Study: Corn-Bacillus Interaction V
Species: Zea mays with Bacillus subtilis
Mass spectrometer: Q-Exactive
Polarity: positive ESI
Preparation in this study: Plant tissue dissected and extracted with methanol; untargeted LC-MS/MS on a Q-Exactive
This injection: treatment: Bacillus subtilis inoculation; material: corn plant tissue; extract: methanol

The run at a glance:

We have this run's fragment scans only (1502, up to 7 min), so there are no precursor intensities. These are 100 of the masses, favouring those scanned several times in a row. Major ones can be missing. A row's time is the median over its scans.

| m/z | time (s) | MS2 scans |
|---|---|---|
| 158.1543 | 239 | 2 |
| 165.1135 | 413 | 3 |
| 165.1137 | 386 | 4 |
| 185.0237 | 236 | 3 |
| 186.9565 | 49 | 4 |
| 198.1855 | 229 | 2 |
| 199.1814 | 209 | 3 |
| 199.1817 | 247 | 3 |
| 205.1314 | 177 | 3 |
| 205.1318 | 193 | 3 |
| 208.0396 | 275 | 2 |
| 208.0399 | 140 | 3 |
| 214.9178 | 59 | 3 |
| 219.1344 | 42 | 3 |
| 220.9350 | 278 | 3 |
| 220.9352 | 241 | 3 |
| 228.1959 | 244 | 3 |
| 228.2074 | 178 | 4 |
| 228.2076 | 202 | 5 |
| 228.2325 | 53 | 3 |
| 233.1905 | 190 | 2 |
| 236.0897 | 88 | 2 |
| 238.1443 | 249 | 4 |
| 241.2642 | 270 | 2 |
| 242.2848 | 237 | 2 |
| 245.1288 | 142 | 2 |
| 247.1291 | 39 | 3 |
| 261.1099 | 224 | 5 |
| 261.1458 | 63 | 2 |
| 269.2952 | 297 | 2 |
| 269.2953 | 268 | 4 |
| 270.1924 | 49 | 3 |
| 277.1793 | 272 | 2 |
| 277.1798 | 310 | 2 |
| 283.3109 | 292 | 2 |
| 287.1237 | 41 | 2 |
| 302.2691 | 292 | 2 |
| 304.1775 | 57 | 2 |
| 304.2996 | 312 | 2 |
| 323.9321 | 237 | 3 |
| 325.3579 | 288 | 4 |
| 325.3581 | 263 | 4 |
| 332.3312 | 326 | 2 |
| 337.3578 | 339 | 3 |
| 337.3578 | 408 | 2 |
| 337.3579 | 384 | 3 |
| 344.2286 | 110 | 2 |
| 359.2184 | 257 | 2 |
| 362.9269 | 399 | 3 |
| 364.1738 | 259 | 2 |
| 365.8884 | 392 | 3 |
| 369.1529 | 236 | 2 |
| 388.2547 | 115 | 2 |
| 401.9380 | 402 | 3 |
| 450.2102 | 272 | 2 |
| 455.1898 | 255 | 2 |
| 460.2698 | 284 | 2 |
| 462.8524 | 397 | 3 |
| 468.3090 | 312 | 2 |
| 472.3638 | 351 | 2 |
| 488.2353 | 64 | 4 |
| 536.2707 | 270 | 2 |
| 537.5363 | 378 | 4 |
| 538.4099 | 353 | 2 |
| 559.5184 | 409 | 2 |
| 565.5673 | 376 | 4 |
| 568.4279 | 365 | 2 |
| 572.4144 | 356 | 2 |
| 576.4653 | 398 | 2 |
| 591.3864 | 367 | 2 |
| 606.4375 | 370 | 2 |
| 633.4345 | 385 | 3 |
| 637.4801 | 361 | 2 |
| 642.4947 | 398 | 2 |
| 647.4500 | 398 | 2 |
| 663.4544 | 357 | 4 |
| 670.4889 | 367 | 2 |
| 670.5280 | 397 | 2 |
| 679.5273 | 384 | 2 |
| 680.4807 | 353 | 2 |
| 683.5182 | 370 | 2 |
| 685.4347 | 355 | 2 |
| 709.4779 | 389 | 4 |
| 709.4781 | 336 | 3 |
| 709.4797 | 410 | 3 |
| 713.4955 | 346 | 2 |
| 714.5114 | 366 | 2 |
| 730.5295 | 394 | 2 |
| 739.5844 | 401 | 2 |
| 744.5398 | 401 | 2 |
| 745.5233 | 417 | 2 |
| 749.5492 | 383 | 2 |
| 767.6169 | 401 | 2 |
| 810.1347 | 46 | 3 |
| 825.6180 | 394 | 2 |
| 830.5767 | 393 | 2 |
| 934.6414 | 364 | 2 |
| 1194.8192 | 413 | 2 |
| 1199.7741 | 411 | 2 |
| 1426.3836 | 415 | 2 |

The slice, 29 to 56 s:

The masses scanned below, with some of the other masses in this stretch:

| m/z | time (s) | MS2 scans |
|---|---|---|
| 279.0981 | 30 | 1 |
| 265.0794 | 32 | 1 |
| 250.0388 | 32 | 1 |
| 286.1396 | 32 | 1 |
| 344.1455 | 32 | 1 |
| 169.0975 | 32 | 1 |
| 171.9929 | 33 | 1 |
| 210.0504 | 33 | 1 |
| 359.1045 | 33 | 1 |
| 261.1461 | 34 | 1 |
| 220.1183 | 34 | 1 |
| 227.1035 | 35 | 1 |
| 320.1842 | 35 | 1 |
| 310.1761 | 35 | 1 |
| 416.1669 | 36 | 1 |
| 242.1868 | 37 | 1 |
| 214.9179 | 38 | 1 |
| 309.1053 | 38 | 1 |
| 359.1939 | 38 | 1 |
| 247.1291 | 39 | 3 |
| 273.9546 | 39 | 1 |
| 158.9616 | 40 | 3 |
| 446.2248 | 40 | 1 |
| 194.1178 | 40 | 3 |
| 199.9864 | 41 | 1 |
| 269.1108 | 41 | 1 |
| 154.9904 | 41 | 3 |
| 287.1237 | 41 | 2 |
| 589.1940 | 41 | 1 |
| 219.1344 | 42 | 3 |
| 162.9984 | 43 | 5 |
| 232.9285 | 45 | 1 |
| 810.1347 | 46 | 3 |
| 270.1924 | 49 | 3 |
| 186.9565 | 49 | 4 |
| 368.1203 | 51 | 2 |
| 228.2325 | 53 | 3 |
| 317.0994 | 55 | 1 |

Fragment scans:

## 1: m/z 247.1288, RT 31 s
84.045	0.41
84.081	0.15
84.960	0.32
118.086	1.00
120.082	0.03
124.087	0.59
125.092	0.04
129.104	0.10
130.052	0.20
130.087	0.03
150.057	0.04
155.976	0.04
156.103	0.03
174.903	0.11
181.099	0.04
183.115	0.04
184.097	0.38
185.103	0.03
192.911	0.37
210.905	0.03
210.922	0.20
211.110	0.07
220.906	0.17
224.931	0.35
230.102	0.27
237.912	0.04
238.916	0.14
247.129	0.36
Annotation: Likely formula C10H18N2O5 ([M+H]+, ion C10H19N2O5+).

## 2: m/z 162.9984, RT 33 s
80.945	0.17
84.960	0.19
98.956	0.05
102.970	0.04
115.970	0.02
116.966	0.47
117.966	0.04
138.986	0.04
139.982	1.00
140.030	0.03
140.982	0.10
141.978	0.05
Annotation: Reads as inorganic or metal-containing ion. Estimated probability 0.80.

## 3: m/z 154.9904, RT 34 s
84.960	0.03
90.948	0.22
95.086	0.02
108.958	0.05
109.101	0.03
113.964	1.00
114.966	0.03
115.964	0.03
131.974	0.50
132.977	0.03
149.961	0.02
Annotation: Reads as inorganic or metal-containing ion. Estimated probability 0.80.

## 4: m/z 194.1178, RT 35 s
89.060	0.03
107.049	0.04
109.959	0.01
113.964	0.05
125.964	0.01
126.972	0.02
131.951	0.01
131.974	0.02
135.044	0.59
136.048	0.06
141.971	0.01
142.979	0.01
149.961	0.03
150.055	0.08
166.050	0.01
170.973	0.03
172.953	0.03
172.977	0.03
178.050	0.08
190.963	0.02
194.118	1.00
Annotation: Composition C11H16NO2+; not identified further. Estimated probability 0.98.
Fragment ions: 107.049 C7H7O+ (loss of C4H9NO); 135.044 C8H7O2+ (loss of C3H9N); 150.055 C8H8NO2+ (loss of C3H8); 194.118 precursor

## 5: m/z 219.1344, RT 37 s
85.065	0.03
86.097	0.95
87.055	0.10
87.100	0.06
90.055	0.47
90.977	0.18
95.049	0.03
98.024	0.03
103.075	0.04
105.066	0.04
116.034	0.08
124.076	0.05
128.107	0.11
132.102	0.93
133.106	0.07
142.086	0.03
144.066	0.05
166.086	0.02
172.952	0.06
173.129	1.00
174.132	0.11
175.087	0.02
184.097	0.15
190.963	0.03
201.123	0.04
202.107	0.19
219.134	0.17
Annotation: [M+H]+ of C9H18N2O4; a weak lead is Serylleucine, CC(C)CC(NC(=O)C(N)CO)C(=O)O or something close to it. Estimated probability 0.62. Likely class: Carboxylic acids and derivatives.
Possible structures for C9H18N2O4 [M+H]+ (probability): Serylleucine, CC(C)CC(NC(=O)C(N)CO)C(=O)O 0.19; Ser-Ile, CCC(C)C(NC(=O)C(N)CO)C(=O)O 0.19; not listed 0.62
Fragment ions: 86.097 C5H12N+; 87.055 C3H7N2O+; 90.055 C3H8NO2+; 116.034 C4H6NO3+; 124.076 C7H10NO+; 128.107 C7H14NO+ (loss of C2H5NO3); 132.102 C6H14NO2+ (loss of C3H5NO2); 144.066 C6H10NO3+ (loss of C3H9NO); 173.129 C8H17N2O2+ (loss of CH2O2); 184.097 C9H14NO3+ (loss of H2O + NH3); 201.123 C9H17N2O3+ (loss of H2O); 202.107 C9H16NO4+ (loss of NH3); 219.134 precursor

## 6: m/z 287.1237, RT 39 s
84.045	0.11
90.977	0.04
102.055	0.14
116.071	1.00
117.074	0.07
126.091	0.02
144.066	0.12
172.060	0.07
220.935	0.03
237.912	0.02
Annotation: Likely formula C12H18N2O6 ([M+H]+, ion C12H19N2O6+). Estimated probability 0.99. Likely class: Carboxylic acids and derivatives.
Possible structures for C12H18N2O6 [M+H]+ (probability): CC(=O)NC(CCC(=O)O)C(=O)N1CCCC1C(=O)O (in silico) 0.15; not listed 0.85
Fragment ions: 84.045 C4H6NO+; 102.055 C4H8NO2+; 116.071 C5H10NO2+; 144.066 C6H10NO3+; 172.060 C7H10NO4+

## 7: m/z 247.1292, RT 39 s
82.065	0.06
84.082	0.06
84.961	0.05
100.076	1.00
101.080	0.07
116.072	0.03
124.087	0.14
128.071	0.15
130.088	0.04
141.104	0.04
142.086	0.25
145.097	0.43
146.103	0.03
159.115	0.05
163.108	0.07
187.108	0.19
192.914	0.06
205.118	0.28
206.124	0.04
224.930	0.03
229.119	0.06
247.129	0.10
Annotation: Likely formula C10H18N2O5 ([M+H]+, ion C10H19N2O5+). Estimated probability 0.99. Likely class: Carboxylic acids and derivatives.
Possible structures for C10H18N2O5 [M+H]+ (probability): CC(=O)NC(CCCCN(O)C(C)=O)C(=O)O (in silico) 0.14; not listed 0.86
Fragment ions: 82.065 C5H8N+; 100.076 C5H10NO+; 128.071 C6H10NO2+; 142.086 C7H12NO2+; 145.097 C6H13N2O2+; 163.108 C6H15N2O3+ (loss of C4H4O2); 187.108 C8H15N2O3+ (loss of C2H4O2); 205.118 C8H17N2O4+ (loss of C2H2O); 229.119 C10H17N2O4+ (loss of H2O); 247.129 precursor

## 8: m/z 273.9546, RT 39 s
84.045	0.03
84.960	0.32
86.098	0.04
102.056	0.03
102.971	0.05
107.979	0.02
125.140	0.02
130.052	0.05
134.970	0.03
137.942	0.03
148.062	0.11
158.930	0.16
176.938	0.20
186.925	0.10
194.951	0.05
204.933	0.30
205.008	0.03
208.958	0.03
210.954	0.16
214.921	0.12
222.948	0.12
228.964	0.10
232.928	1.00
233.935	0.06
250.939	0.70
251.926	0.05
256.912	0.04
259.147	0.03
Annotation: Reads as inorganic or metal-containing ion. Estimated probability 0.80.

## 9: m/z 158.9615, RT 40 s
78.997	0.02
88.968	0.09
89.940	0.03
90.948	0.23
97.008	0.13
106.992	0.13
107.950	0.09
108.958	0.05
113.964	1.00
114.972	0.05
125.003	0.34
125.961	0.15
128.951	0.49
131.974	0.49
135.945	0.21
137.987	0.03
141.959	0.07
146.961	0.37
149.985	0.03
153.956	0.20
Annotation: Reads as salt cluster ion. Estimated probability 0.80.

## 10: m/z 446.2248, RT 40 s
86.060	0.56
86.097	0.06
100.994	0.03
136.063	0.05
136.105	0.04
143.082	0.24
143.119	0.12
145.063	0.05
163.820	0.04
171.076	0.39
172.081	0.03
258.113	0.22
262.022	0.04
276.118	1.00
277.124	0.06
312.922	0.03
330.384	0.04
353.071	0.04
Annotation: Likely formula C18H31N5O8 ([M+H]+, ion C18H32N5O8+). Estimated probability 0.98.
Possible structures for C18H31N5O8 [M+H]+ (probability): CC(C)CC(NC(=O)CN)C(=O)N1CC(O)CC1C(=O)NCC(=O)NC(CO)C(=O)O (in silico) 0.07; CCC(C)C(NC(=O)CN)C(=O)N1CC(O)CC1C(=O)NCC(=O)NC(CO)C(=O)O (in silico) 0.04; not listed 0.89
Fragment ions: 86.060 C4H8NO+; 86.097 C5H12N+; 143.082 C6H11N2O2+; 171.076 C7H11N2O3+; 258.113 C15H16NO3+; 276.118 C10H18N3O6+

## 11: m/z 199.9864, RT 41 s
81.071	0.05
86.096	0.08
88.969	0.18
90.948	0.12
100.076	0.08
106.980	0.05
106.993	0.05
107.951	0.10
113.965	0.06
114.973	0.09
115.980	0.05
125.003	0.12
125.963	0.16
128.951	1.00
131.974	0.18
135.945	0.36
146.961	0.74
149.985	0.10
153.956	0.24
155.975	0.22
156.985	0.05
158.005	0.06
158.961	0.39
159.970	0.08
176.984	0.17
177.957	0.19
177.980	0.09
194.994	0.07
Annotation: Reads as inorganic or metal-containing ion. Estimated probability 0.80.

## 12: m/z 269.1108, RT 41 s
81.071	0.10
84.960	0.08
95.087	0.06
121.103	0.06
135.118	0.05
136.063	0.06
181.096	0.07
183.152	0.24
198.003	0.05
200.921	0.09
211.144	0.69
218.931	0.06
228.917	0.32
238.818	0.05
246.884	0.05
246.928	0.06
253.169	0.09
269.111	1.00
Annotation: Comes out with scan 1, and the two masses fit one molecule, C10H18N2O5, as [M+H]+ there and [M+Na]+ here. The ion is then C10H18N2NaO5+.

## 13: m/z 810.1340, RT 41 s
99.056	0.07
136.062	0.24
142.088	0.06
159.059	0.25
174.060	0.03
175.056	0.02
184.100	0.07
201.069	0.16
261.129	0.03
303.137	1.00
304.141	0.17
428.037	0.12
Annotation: [M+H]+, C23H38N7O17P3S, C(CNC(=O)C(O)C(C)(C)COP(=O)(O)OP(=O)(O)OCC1OC(n2cnc3c(N)ncnc32)C(O)C1OP(=O)(O)O)C(=O)NCCSC(C)=O, Acetyl-CoA [level 2]. Compound class: Fatty Acyls.
Fragment ions: 99.056 C4H7N2O+; 136.062 C5H6N5+ protonated adenine; 159.059 C6H11N2OS+

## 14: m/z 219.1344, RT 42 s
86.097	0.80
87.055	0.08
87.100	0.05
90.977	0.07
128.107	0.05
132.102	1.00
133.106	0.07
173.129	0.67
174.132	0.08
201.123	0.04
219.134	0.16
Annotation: Tentative: Serylleucine (C9H18N2O4, [M+H]+), CC(C)CC(NC(=O)C(N)CO)C(=O)O, or a close isomer. Class: Organic acids and derivatives > Carboxylic acids and derivatives.
Fragment ions: 86.097 C5H12N+; 87.055 C3H7N2O+; 132.102 C6H14NO2+ (loss of C3H5NO2); 173.129 C8H17N2O2+ (loss of CH2O2); 201.123 C9H17N2O3+ (loss of H2O); 219.134 precursor

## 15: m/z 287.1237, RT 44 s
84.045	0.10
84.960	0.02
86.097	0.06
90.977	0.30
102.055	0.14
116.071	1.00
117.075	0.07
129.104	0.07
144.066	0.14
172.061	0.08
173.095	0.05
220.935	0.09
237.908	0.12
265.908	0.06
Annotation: Likely formula C12H18N2O6 ([M+H]+, ion C12H19N2O6+). Estimated probability 0.98. Likely class: Carboxylic acids and derivatives.
Possible structures for C12H18N2O6 [M+H]+ (probability): CC(=O)NC(CCC(=O)O)C(=O)N1CCCC1C(=O)O (in silico) 0.15; not listed 0.85
Fragment ions: 84.045 C4H6NO+; 86.097 C5H12N+; 102.055 C4H8NO2+; 116.071 C5H10NO2+; 144.066 C6H10NO3+; 172.061 C7H10NO4+

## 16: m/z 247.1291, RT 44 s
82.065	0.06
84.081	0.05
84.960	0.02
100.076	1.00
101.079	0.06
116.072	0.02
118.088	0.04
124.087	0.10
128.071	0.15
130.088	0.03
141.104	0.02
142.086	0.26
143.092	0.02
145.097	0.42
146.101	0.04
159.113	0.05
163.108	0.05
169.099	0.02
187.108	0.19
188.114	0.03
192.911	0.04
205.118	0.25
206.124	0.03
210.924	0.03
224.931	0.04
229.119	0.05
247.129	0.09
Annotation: Likely formula C10H18N2O5 ([M+H]+, ion C10H19N2O5+). Estimated probability 0.99. Likely class: Carboxylic acids and derivatives.
Possible structures for C10H18N2O5 [M+H]+ (probability): CC(=O)NC(CCCCN(O)C(C)=O)C(=O)O (in silico) 0.14; not listed 0.86
Fragment ions: 82.065 C5H8N+; 84.081 C5H10N+; 100.076 C5H10NO+; 128.071 C6H10NO2+; 142.086 C7H12NO2+; 145.097 C6H13N2O2+; 159.113 C7H15N2O2+ (loss of C3H4O3); 163.108 C6H15N2O3+ (loss of C4H4O2); 187.108 C8H15N2O3+ (loss of C2H4O2); 205.118 C8H17N2O4+ (loss of C2H2O); 229.119 C10H17N2O4+ (loss of H2O); 247.129 precursor

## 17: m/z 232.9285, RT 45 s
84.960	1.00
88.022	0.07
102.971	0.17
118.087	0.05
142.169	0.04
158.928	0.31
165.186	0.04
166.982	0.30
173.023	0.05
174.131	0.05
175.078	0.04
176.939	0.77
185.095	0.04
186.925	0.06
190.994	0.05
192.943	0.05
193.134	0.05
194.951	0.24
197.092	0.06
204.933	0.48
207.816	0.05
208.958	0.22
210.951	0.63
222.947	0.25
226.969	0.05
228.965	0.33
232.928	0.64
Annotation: Reads as inorganic or metal-containing ion. Estimated probability 0.80.

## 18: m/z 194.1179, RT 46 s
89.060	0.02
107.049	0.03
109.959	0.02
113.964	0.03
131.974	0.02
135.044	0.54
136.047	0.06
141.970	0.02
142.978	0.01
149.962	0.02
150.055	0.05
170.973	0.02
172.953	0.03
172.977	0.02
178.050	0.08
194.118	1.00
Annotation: Composition C11H16NO2+; not identified further. Estimated probability 0.99.
Fragment ions: 107.049 C7H7O+ (loss of C4H9NO); 135.044 C8H7O2+ (loss of C3H9N); 150.055 C8H8NO2+ (loss of C3H8); 194.118 precursor

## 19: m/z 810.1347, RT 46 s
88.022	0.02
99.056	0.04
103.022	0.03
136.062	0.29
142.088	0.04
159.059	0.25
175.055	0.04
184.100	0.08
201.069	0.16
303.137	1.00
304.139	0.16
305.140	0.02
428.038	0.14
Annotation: [M+H]+ of Acetyl-CoA (C23H38N7O17P3S); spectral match. CC(=O)SCCNC(=O)CCNC(=O)C(O)C(C)(C)COP(=O)(O)OP(=O)(O)OCC1OC(n2cnc3c(N)ncnc32)C(O)C1OP(=O)(O)O. Class: Lipids and lipid-like molecules / Fatty Acyls.
Fragment ions: 99.056 C4H7N2O+; 136.062 C5H6N5+ protonated adenine; 159.059 C6H11N2OS+

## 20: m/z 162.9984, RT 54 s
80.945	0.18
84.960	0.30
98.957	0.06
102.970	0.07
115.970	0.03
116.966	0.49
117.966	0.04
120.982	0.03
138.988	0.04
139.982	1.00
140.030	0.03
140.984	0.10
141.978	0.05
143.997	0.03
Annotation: Reads as inorganic or metal-containing ion. Estimated probability 0.80.

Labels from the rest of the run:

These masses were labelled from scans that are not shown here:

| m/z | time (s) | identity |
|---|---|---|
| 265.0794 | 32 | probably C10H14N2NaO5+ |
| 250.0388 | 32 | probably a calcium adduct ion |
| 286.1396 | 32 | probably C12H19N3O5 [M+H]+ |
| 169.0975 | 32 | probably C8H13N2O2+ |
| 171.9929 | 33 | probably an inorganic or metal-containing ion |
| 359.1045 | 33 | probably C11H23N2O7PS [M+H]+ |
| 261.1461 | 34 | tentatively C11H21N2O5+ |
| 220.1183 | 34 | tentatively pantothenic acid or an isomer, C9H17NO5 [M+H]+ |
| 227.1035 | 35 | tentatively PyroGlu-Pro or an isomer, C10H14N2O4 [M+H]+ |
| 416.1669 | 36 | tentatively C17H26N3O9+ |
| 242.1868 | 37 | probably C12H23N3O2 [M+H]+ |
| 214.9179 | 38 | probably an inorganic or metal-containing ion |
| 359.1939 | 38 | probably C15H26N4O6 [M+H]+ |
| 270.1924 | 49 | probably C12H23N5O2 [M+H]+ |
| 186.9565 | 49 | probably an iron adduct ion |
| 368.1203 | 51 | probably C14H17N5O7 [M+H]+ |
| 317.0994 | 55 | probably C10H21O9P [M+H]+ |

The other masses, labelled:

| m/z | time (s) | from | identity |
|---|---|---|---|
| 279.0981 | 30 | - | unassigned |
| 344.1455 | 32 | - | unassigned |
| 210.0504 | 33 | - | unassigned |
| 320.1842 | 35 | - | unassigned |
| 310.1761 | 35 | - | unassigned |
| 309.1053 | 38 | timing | probably [M+Na]+ of the molecule that gives 287.1237 (C12H18N2O6) |
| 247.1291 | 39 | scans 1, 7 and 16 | probably C10H18N2O5 [M+H]+ |
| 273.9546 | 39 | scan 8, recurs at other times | probably an inorganic or metal-containing ion (perhaps background, or a peak's tail) |
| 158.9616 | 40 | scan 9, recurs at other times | probably a salt cluster ion (perhaps background, or a peak's tail) |
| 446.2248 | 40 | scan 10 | probably C18H31N5O8 [M+H]+ |
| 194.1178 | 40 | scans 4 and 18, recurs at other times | C11H16NO2+ (perhaps background, or a peak's tail) |
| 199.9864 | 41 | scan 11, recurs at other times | probably an inorganic or metal-containing ion (perhaps background, or a peak's tail) |
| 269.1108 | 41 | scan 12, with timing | probably [M+Na]+ of the molecule that gives 247.1291 (C10H18N2O5) |
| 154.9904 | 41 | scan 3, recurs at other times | probably an inorganic or metal-containing ion (perhaps background, or a peak's tail) |
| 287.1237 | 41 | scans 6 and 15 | probably C12H18N2O6 [M+H]+ |
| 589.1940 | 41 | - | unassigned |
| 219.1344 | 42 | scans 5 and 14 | tentatively Serylleucine or an isomer, C9H18N2O4 [M+H]+ |
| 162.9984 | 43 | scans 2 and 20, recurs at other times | probably an inorganic or metal-containing ion (perhaps background, or a peak's tail) |
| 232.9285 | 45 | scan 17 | probably an inorganic or metal-containing ion |
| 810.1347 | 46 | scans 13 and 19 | putatively Acetyl-CoA, C23H38N7O17P3S [M+H]+ |
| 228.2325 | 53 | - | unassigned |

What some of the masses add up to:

- At 39 s, 2 masses probably come from one molecule, C10H18N2O5: 247.1291 [M+H]+ and 269.1108 [M+Na]+.
- At 41 s, 2 masses probably come from one molecule, C12H18N2O6: 287.1237 [M+H]+ and 309.1053 [M+Na]+.